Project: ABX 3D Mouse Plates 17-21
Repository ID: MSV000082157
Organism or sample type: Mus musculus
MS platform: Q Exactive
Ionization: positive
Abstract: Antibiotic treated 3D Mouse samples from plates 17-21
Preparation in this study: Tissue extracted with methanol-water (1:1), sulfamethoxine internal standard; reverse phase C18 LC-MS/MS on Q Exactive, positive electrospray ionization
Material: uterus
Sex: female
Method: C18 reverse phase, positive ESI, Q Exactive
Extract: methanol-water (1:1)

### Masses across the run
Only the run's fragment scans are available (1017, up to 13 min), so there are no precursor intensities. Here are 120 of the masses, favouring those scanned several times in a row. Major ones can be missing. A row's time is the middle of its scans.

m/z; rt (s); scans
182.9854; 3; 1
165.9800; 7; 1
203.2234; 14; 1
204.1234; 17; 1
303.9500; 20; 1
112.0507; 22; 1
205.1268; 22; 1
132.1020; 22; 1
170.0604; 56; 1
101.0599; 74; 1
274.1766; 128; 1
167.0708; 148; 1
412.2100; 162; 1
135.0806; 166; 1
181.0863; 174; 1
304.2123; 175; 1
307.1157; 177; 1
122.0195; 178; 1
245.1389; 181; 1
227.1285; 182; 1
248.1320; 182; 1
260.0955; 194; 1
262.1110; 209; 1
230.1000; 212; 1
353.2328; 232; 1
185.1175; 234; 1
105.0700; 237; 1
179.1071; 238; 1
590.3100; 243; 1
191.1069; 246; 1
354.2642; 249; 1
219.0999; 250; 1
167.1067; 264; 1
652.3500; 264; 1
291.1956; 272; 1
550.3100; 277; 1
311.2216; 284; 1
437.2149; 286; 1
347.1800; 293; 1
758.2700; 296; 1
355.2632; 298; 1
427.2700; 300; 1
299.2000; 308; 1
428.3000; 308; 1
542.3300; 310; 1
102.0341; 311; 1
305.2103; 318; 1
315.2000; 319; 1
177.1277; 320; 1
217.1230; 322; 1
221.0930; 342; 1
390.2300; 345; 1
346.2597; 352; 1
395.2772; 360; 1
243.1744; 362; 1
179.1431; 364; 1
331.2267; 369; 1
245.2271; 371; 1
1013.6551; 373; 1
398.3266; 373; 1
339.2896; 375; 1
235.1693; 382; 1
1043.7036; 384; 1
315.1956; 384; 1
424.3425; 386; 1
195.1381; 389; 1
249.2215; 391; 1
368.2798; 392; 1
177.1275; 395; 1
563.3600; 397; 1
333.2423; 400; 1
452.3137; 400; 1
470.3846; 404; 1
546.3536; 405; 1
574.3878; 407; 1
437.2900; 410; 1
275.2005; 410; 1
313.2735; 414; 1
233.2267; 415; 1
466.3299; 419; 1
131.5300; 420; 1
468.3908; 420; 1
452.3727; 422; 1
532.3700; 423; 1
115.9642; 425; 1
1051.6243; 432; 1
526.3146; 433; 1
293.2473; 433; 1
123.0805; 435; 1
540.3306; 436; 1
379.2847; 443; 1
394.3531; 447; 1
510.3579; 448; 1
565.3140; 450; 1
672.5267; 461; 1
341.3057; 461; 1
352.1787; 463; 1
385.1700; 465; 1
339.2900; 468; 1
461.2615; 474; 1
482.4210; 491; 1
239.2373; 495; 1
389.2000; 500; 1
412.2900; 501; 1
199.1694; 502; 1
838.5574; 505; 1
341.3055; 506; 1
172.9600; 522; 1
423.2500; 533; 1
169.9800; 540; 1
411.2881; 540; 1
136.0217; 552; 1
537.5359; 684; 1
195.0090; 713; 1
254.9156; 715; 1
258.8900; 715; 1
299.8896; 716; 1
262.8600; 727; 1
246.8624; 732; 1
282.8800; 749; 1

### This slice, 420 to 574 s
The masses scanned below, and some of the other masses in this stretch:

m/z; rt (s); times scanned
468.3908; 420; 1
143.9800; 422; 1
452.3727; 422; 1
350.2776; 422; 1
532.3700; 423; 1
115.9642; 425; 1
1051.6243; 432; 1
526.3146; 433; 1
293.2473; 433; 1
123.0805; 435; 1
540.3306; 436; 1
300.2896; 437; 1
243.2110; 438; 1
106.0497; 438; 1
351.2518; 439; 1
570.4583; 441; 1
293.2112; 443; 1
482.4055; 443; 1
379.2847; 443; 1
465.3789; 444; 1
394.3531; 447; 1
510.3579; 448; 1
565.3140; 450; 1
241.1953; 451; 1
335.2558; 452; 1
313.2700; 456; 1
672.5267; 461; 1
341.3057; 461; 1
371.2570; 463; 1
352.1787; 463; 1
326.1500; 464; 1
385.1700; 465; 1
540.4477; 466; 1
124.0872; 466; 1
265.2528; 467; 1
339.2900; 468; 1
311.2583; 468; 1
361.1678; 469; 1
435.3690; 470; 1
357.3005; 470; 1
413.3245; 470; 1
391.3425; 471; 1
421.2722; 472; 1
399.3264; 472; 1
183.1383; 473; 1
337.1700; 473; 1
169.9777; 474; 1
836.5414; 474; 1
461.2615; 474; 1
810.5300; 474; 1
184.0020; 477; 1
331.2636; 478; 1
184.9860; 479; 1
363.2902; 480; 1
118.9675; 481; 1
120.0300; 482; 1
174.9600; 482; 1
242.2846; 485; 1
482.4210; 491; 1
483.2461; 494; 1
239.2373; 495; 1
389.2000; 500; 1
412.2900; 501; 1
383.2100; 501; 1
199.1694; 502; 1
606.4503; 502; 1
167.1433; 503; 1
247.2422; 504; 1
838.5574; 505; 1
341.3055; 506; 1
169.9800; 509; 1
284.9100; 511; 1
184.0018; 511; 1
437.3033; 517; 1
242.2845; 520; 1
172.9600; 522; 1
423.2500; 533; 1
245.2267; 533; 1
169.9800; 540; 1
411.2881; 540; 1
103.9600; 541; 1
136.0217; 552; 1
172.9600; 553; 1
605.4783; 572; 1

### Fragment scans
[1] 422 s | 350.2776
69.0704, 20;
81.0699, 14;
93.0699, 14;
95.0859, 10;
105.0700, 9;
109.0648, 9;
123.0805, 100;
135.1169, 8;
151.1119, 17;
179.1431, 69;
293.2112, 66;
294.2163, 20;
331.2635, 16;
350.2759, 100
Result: By mass alone: 135.1169 C10H15+, 123.0805 C8H11O+, 109.0648 C7H9O+, 105.0700 C8H9+, 95.0859 C7H11+, 93.0699 C7H9+, 81.0699 C6H9+, 69.0704 C5H9+.

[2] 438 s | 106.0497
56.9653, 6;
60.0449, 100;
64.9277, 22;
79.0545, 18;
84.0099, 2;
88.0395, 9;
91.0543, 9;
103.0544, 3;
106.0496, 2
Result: [M+H]+ of C3H7NO3, probably SERINE, NC(CO)C(=O)O. A better scan would help confirm this.
Fragment ions:
m/z 106.0496 C3H8NO3+ (precursor)
m/z 88.0395 C3H6NO2+ (H2O lost)
m/z 60.0449 C2H6NO+ (CH2O2 lost)
Chance of each structure for C3H7NO3 [M+H]+:
SERINE, NC(CO)C(=O)O, p=0.75
something else, p=0.25

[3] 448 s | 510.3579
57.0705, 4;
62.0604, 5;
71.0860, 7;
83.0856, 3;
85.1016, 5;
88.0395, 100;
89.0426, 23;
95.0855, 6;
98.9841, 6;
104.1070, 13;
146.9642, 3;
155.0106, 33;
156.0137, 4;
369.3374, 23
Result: Tentative formulas, best first: C25H53NO7P+, score 0.11. Precursor loses C2H8NO4P to 369.3374. By mass alone: 104.1070 C5H14NO+, 95.0855 C7H11+, 88.0395 C3H6NO2+, 71.0860 C5H11+.

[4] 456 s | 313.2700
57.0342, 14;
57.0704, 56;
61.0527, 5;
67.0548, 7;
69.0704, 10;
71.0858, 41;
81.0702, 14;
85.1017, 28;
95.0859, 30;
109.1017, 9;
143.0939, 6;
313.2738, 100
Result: By mass alone: 109.1017 C8H13+, 95.0859 C7H11+, 85.1017 C6H13+, 81.0702 C6H9+, 71.0858 C5H11+, 69.0704 C5H9+, 67.0548 C5H7+, 57.0704 C4H9+, 57.0342 C3H5O+.

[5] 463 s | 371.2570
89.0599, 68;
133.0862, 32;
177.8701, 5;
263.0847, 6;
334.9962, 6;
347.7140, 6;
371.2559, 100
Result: By mass alone: 133.0862 C6H13O3+, 89.0599 C4H9O2+. Commonly read as 133.0862 (polyethylene glycol unit), 89.0599 (polyethylene glycol unit), though other structures fit.

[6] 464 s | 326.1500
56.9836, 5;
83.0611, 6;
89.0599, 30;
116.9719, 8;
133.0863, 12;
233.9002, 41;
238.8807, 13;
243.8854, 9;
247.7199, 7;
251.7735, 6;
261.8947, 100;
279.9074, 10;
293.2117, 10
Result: By mass alone: 133.0863 C6H13O3+, 89.0599 C4H9O2+, 83.0611 C4H7N2+. Commonly read as 89.0599 (polyethylene glycol unit), though other structures fit.

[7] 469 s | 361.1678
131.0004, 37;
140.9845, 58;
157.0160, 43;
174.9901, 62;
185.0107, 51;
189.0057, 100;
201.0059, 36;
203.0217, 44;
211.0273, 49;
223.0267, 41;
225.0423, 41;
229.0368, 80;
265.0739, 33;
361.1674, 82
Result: Likely metal adduct ion.

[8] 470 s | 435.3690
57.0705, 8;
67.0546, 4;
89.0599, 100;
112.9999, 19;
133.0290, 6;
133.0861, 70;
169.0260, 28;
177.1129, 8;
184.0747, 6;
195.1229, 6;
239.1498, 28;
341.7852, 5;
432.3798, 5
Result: Likely CCCCCCCCCCCCCCOCCOCCOCCOCCOCCO or a close isomer (C24H50O6, [M+H]+). Likely class: Organooxygen compounds.
Fragment ions:
m/z 239.1498 C10H23O6+
m/z 195.1229 C8H19O5+
m/z 67.0546 C5H7+
m/z 57.0705 C4H9+

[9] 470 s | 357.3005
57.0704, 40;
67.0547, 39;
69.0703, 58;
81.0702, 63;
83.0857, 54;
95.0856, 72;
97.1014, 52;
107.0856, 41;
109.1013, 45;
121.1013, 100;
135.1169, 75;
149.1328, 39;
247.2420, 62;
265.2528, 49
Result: Tentatively the lipid MG 18:1 (C21H40O4, [M+H]+).
Fragment ions:
m/z 265.2528 C18H33O+ (C3H8O3 lost)
m/z 247.2420 C18H31+
m/z 149.1328 C11H17+
m/z 135.1169 C10H15+
m/z 121.1013 C9H13+
m/z 109.1013 C8H13+
m/z 107.0856 C8H11+
m/z 97.1014 C7H13+
m/z 95.0856 C7H11+
m/z 83.0857 C6H11+
m/z 81.0702 C6H9+
m/z 69.0703 C5H9+
m/z 67.0547 C5H7+
m/z 57.0704 C4H9+

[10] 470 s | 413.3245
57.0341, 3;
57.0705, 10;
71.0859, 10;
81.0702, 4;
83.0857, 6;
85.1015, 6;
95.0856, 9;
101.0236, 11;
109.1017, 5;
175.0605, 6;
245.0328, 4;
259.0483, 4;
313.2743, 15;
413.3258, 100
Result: [M+Na]+ of C22H46O5; a weak lead is 2-[2-[2-(2-tetradecoxyethoxy)ethoxy]ethoxy]ethanol, CCCCCCCCCCCCCCOCCOCCOCCOCCO or something close to it. Likely class: Organooxygen compounds. This ion alone may not settle the call.
Fragment ions:
m/z 413.3258 C22H46NaO5+ (precursor)
m/z 313.2743 C19H37O3+
m/z 109.1017 C8H13+
m/z 101.0236 C4H5O3+
m/z 95.0856 C7H11+
m/z 85.1015 C6H13+
m/z 83.0857 C6H11+
m/z 81.0702 C6H9+
m/z 71.0859 C5H11+
m/z 57.0705 C4H9+
m/z 57.0341 C3H5O+

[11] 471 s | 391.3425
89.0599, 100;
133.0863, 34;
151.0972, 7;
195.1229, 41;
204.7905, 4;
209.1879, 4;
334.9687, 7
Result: Appears at about the same time as scan 10, and together they fit one molecule, C22H46O5, as [M+Na]+ there and [M+H]+ here. Likely 2-[2-[2-(2-tetradecoxyethoxy)ethoxy]ethoxy]ethanol, CCCCCCCCCCCCCCOCCOCCOCCOCCO or a close isomer (C22H46O5, [M+H]+).
Fragment ions:
m/z 195.1229 C8H19O5+
m/z 151.0972 C6H15O4+

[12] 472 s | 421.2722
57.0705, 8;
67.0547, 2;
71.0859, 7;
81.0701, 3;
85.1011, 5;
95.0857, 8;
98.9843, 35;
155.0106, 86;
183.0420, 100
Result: Best ion formula, uncertain: C21H42O6P+.
Fragment ions:
m/z 183.0420 C5H12O5P+
m/z 155.0106 C3H8O5P+
m/z 98.9843 H4O4P+
m/z 95.0857 C7H11+
m/z 85.1011 C6H13+
m/z 71.0859 C5H11+
m/z 57.0705 C4H9+

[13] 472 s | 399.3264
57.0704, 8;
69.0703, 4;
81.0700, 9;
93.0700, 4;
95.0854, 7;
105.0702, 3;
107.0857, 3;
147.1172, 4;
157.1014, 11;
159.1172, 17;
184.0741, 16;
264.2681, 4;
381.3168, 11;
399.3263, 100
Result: Precursor loses H2O to 381.3168. By mass alone: 159.1172 C12H15+, 157.1014 C12H13+, 147.1172 C11H15+, 107.0857 C8H11+, 105.0702 C8H9+, 95.0854 C7H11+, 93.0700 C7H9+, 81.0700 C6H9+, 69.0703 C5H9+, 57.0704 C4H9+.

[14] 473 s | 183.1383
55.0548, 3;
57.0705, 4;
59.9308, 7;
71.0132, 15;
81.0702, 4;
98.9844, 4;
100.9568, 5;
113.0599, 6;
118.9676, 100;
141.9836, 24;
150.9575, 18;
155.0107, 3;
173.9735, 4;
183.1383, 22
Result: Best ion formula, uncertain: C11H19O2+. Some main peaks are unassigned, so the spectrum may be mixed.

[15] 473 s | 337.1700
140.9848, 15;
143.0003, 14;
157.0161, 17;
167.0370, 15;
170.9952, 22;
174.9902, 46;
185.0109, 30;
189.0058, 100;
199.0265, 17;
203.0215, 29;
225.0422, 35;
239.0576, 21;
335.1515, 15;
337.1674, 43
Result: Reads as nickel adduct ion (NiC15H35O2S+).

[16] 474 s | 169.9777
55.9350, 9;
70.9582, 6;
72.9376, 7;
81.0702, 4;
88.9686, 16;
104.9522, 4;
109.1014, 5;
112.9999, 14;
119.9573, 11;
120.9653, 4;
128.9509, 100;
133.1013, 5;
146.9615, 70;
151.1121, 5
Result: Likely inorganic or metal-containing ion.

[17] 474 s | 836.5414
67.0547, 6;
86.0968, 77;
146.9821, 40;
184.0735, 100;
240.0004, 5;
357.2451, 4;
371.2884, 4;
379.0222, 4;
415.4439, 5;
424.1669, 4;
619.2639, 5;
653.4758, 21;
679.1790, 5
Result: Best ion formula, uncertain: C46H79NO10P+. A better scan would help confirm this.
Fragment ions:
m/z 424.1669 C24H27NO4P+
m/z 379.0222 C16H12O9P+
m/z 184.0735 C5H15NO4P+
m/z 86.0968 C5H12N+
m/z 67.0547 C5H7+

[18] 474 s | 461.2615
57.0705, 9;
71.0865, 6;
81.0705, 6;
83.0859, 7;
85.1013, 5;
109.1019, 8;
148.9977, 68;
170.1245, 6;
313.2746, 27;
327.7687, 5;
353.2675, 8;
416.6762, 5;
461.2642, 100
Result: [M+Na]+ of C21H43O7P; a weak lead is CCCCCCCCCCCCCCCC(=O)OCC(O)COP(=O)(O)OCC or something close to it.
Fragment ions:
m/z 461.2642 C21H43NaO7P+ (precursor)
m/z 353.2675 C19H38NaO4+
m/z 313.2746 C19H37O3+
m/z 148.9977 C2H7NaO4P+
m/z 109.1019 C8H13+
m/z 85.1013 C6H13+
m/z 83.0859 C6H11+
m/z 81.0705 C6H9+
m/z 71.0865 C5H11+
m/z 57.0705 C4H9+

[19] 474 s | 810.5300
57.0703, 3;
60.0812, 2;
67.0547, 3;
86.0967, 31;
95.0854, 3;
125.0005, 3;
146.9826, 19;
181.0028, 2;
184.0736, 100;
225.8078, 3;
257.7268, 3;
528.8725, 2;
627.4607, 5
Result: C44H77NO10P+; most likely C44H76NO10P as [M+H]+. No structure assigned.
Fragment ions:
m/z 184.0736 C5H15NO4P+
m/z 86.0967 C5H12N+
Chance of each structure:
CCCCCCCCCCCCCCCC(=O)OCC(COP(=O)([O-])OCC[N+](C)(C)C)OC(=O)CCCC=CCC1C=CC(=O)C1=CC1OC1CCCCC as [M+H]+, p=0.04
CCCCCC=CC=CC(=O)CCCCCCCC(=O)OC(COC(=O)CCCCCCCCc1oc(CCC)c(C)c1C)COP(=O)(O)OCC[N+](C)(C)C as [M+H]+, p=0.03
CCC=CCC(O)C=CC=CCCCCCCCC(=O)OC(COC(=O)CCCCCCCCc1oc(CCC)c(C)c1C)COP(=O)(O)OCC[N+](C)(C)C as [M+H]+, p=0.03
CCC=CCC(O)C=CC=CCCCCCCCC(=O)OCC(COP(=O)(O)OCC[N+](C)(C)C)OC(=O)CCCCCCCCc1oc(CCC)c(C)c1C as [M+H]+, p=0.03
something else, p=0.87

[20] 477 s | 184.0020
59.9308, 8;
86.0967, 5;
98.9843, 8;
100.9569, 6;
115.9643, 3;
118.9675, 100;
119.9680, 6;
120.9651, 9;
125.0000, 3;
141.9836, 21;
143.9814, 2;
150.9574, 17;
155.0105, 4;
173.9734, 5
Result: Likely inorganic or metal-containing ion.

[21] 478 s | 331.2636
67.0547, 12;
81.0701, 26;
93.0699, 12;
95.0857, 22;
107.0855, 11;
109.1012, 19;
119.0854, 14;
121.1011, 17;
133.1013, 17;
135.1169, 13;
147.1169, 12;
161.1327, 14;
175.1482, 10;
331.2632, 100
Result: Tentatively the lipid FA 22:4;O (C22H36O3, [M+H-H2O]+).
Fragment ions:
m/z 331.2632 C22H35O2+ (precursor)
m/z 175.1482 C13H19+
m/z 161.1327 C12H17+
m/z 147.1169 C11H15+
m/z 135.1169 C10H15+
m/z 133.1013 C10H13+
m/z 121.1011 C9H13+
m/z 119.0854 C9H11+
m/z 109.1012 C8H13+
m/z 107.0855 C8H11+
m/z 95.0857 C7H11+
m/z 93.0699 C7H9+
m/z 81.0701 C6H9+
m/z 67.0547 C5H7+

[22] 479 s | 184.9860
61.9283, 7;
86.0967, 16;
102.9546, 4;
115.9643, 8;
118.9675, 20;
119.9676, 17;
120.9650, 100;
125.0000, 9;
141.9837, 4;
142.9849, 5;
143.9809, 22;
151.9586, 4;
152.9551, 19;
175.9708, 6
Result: Likely inorganic or metal-containing ion.

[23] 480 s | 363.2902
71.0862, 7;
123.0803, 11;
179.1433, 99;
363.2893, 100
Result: Best ion formula, uncertain: C23H39O3+. A better scan would help confirm this.
Fragment ions:
m/z 363.2893 C23H39O3+ (precursor)
m/z 179.1433 C12H19O+
m/z 123.0803 C8H11O+
m/z 71.0862 C5H11+

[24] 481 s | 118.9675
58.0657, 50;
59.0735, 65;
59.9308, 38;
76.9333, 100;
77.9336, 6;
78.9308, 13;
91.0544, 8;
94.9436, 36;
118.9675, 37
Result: Likely inorganic or metal-containing ion.

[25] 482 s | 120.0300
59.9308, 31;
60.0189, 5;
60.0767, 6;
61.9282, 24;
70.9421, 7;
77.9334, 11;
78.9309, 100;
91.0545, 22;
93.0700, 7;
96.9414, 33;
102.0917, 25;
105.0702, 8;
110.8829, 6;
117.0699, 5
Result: Likely inorganic or metal-containing ion. A better scan would help confirm this.

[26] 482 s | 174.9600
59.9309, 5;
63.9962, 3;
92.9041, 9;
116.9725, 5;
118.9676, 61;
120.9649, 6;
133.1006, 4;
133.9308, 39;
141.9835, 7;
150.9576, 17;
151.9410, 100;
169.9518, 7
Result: Likely inorganic or metal-containing ion.

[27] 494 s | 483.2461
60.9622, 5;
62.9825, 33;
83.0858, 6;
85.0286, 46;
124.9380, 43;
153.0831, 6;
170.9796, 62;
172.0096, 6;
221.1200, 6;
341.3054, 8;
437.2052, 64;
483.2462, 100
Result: Precursor loses C2H6O to 437.2052. By mass alone: 85.0286 C4H5O2+, 83.0858 C6H11+.

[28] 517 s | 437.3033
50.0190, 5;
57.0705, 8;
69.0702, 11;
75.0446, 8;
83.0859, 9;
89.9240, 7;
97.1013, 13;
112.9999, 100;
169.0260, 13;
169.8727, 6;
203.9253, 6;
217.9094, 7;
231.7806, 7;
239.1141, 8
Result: C22H46O6P+; most likely C22H45O6P as [M+H]+. No structure assigned.
Fragment ions:
m/z 169.0260 C4H10O5P+
m/z 112.9999 CH6O4P+
m/z 97.1013 C7H13+
m/z 83.0859 C6H11+
m/z 75.0446 C3H7O2+
m/z 69.0702 C5H9+
m/z 57.0705 C4H9+
Chance of each structure for C22H45O6P [M+H]+:
CCCCCCCCC=CCCCCCCCCOCC(O)COP(=O)(O)OC (in silico), p=0.18
something else, p=0.82

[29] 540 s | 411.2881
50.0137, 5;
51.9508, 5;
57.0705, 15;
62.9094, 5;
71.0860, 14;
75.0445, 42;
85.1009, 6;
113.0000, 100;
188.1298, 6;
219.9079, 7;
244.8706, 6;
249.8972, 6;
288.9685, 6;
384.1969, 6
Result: [M+H]+ of C20H43O6P; a weak lead is mlpa(O-16:0), CCCCCCCCCCCCCCCCOCC(O)COP(=O)(O)OC or something close to it. Likely class: Glycerophospholipids.
Fragment ions:
m/z 113.0000 CH6O4P+
m/z 85.1009 C6H13+
m/z 75.0445 C3H7O2+
m/z 71.0860 C5H11+
m/z 57.0705 C4H9+
Chance of each structure for C20H43O6P [M+H]+:
mlpa(O-16:0), CCCCCCCCCCCCCCCCOCC(O)COP(=O)(O)OC, p=0.47
something else, p=0.53

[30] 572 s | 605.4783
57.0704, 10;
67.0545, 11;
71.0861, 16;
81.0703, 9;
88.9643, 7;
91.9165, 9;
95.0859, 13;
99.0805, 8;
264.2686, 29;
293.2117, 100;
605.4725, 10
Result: Best ion formula, uncertain: C37H65O6+.
Fragment ions:
m/z 605.4725 C37H65O6+ (precursor)
m/z 293.2117 C18H29O3+
m/z 99.0805 C6H11O+
m/z 95.0859 C7H11+
m/z 81.0703 C6H9+
m/z 71.0861 C5H11+
m/z 67.0545 C5H7+
m/z 57.0704 C4H9+

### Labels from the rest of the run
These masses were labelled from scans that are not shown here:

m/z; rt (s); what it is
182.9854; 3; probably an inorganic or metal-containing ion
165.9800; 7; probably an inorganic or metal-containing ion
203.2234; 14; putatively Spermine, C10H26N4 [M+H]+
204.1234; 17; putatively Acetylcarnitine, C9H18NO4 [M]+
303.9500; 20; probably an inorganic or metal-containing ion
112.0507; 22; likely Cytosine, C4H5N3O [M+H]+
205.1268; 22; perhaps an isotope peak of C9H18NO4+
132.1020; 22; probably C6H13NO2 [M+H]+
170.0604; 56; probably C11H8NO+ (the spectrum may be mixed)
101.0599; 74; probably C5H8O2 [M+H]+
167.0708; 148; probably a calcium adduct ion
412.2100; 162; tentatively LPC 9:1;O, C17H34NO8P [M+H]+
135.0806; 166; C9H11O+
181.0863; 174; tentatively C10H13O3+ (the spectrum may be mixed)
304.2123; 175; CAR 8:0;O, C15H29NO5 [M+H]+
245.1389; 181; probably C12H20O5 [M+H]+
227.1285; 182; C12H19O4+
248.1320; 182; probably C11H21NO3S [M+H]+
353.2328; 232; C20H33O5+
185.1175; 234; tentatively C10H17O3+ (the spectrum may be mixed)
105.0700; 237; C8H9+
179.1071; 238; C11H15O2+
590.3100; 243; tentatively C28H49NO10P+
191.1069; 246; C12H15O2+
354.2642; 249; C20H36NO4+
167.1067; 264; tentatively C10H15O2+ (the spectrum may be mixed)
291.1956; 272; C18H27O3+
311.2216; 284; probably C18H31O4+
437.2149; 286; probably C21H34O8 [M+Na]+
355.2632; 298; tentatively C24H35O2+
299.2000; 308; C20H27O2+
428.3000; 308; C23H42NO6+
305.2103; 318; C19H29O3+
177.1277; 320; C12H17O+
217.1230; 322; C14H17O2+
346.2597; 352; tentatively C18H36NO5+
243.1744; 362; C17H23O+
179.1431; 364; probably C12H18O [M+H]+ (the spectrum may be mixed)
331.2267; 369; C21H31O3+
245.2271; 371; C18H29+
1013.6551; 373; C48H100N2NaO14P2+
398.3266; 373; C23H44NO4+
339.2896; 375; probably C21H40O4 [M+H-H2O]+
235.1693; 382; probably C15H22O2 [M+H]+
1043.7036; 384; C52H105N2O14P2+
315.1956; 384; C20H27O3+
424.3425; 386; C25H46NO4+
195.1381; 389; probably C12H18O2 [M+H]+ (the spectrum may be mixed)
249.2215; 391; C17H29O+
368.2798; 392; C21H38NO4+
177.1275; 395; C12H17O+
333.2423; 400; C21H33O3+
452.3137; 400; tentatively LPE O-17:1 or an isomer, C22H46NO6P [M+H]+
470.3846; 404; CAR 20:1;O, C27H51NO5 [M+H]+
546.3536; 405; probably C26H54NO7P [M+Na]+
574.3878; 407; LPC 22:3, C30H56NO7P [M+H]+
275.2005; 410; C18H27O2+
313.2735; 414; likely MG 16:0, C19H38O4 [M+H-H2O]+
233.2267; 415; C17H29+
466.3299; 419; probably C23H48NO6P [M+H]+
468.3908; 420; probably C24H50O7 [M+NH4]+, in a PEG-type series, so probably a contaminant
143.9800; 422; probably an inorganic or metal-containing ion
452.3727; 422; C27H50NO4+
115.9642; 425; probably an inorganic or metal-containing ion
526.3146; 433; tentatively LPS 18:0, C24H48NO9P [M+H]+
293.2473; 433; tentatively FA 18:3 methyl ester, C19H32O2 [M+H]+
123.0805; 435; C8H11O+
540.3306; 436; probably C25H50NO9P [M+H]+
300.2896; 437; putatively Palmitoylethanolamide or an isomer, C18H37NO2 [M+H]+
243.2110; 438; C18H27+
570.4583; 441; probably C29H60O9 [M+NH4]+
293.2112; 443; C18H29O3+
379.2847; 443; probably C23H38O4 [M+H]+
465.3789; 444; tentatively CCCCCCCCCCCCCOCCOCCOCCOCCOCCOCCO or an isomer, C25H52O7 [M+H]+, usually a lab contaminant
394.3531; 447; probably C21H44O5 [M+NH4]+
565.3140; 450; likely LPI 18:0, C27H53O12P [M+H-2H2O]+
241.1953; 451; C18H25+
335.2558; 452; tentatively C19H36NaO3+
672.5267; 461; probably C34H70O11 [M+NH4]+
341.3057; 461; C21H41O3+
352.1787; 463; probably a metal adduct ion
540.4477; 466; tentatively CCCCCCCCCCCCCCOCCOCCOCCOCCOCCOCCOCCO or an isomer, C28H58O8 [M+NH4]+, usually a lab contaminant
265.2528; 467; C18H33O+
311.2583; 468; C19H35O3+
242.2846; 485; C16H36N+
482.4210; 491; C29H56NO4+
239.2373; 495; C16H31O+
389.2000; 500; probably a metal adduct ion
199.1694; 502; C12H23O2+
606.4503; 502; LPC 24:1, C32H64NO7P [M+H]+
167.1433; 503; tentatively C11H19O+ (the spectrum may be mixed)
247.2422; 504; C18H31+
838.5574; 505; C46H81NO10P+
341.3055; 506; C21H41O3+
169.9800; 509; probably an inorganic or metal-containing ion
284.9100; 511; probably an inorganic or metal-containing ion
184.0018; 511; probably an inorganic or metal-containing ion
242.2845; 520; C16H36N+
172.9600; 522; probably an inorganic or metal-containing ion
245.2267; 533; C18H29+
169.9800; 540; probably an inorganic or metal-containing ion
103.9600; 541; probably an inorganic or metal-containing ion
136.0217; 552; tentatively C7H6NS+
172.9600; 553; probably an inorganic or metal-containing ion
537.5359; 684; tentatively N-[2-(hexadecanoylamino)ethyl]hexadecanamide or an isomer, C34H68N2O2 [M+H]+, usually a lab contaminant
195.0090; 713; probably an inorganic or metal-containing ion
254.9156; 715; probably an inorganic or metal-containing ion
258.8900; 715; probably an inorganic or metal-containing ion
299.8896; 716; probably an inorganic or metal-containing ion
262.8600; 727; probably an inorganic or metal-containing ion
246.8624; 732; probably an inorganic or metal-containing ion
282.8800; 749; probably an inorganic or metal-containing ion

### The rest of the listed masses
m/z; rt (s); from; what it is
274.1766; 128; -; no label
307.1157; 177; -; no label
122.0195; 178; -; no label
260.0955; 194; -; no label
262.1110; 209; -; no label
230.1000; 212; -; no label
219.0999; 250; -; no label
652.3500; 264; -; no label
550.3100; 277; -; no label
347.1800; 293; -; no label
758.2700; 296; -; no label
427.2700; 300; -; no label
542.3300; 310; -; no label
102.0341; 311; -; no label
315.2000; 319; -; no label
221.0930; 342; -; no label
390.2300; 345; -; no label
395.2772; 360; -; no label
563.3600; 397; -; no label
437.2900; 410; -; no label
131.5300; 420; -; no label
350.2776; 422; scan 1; no label
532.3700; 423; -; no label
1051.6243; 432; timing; probably [2M+H]+ of the molecule that gives 526.3146 (tentatively LPS 18:0)
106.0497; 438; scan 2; likely SERINE, C3H7NO3 [M+H]+
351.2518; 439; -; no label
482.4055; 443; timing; probably [M+NH4]+ of the molecule that gives 465.3789 (tentatively CCCCCCCCCCCCCOCCOCCOCCOCCOCCOCCO or an isomer), usually a lab contaminant
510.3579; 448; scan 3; no label
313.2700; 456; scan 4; no label
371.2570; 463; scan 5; no label
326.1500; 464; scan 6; no label
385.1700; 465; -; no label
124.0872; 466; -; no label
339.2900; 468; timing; probably [M+H-H2O]+ of the molecule that gives 357.3005 (tentatively MG 18:1)
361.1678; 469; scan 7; probably a metal adduct ion
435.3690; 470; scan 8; likely CCCCCCCCCCCCCCOCCOCCOCCOCCOCCO or an isomer, C24H50O6 [M+H]+, usually a lab contaminant
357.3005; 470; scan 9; tentatively MG 18:1, C21H40O4 [M+H]+
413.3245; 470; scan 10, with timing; probably [M+Na]+ of the molecule that gives 391.3425 (C22H46O5), usually a lab contaminant
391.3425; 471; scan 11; likely 2-[2-[2-(2-tetradecoxyethoxy)ethoxy]ethoxy]ethanol or an isomer, C22H46O5 [M+H]+, usually a lab contaminant
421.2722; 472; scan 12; tentatively C21H42O6P+
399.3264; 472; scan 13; no label
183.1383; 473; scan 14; tentatively C11H19O2+ (the spectrum may be mixed)
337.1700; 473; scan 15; probably a nickel adduct ion
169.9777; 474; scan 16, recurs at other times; probably an inorganic or metal-containing ion (perhaps background, or a peak's tail)
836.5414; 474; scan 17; tentatively C46H79NO10P+
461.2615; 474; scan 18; tentatively CCCCCCCCCCCCCCCC(=O)OCC(O)COP(=O)(O)OCC or an isomer, C21H43O7P [M+Na]+
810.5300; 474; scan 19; probably C44H76NO10P [M+H]+
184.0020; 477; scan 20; probably an inorganic or metal-containing ion
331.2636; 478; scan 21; tentatively FA 22:4;O, C22H36O3 [M+H-H2O]+
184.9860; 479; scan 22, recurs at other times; probably an inorganic or metal-containing ion (perhaps background, or a peak's tail)
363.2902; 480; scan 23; tentatively C23H39O3+
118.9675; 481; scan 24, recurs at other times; probably an inorganic or metal-containing ion (perhaps background, or a peak's tail)
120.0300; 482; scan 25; probably an inorganic or metal-containing ion
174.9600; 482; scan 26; probably an inorganic or metal-containing ion
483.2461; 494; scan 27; no label
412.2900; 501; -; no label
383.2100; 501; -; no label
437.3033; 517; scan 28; probably C22H45O6P [M+H]+
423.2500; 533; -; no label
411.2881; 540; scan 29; tentatively mlpa(O-16:0) or an isomer, C20H43O6P [M+H]+
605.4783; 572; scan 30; tentatively C37H65O6+

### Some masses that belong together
- At 433 s, 2 masses probably come from one molecule, tentatively LPS 18:0 (C24H48NO9P): 526.3146 [M+H]+ and 1051.6243 [2M+H]+.
- At 444 s, 2 masses probably come from one molecule, tentatively CCCCCCCCCCCCCOCCOCCOCCOCCOCCOCCO or an isomer (C25H52O7), usually a lab contaminant: 465.3789 [M+H]+ and 482.4055 [M+NH4]+.
- At 470 s, 2 masses probably come from one molecule, tentatively MG 18:1 (C21H40O4): 357.3005 [M+H]+ and 339.2900 [M+H-H2O]+.
- At 471 s, 2 masses probably come from one molecule, likely 2-[2-[2-(2-tetradecoxyethoxy)ethoxy]ethoxy]ethanol or an isomer (C22H46O5), usually a lab contaminant: 391.3425 [M+H]+ and 413.3245 [M+Na]+.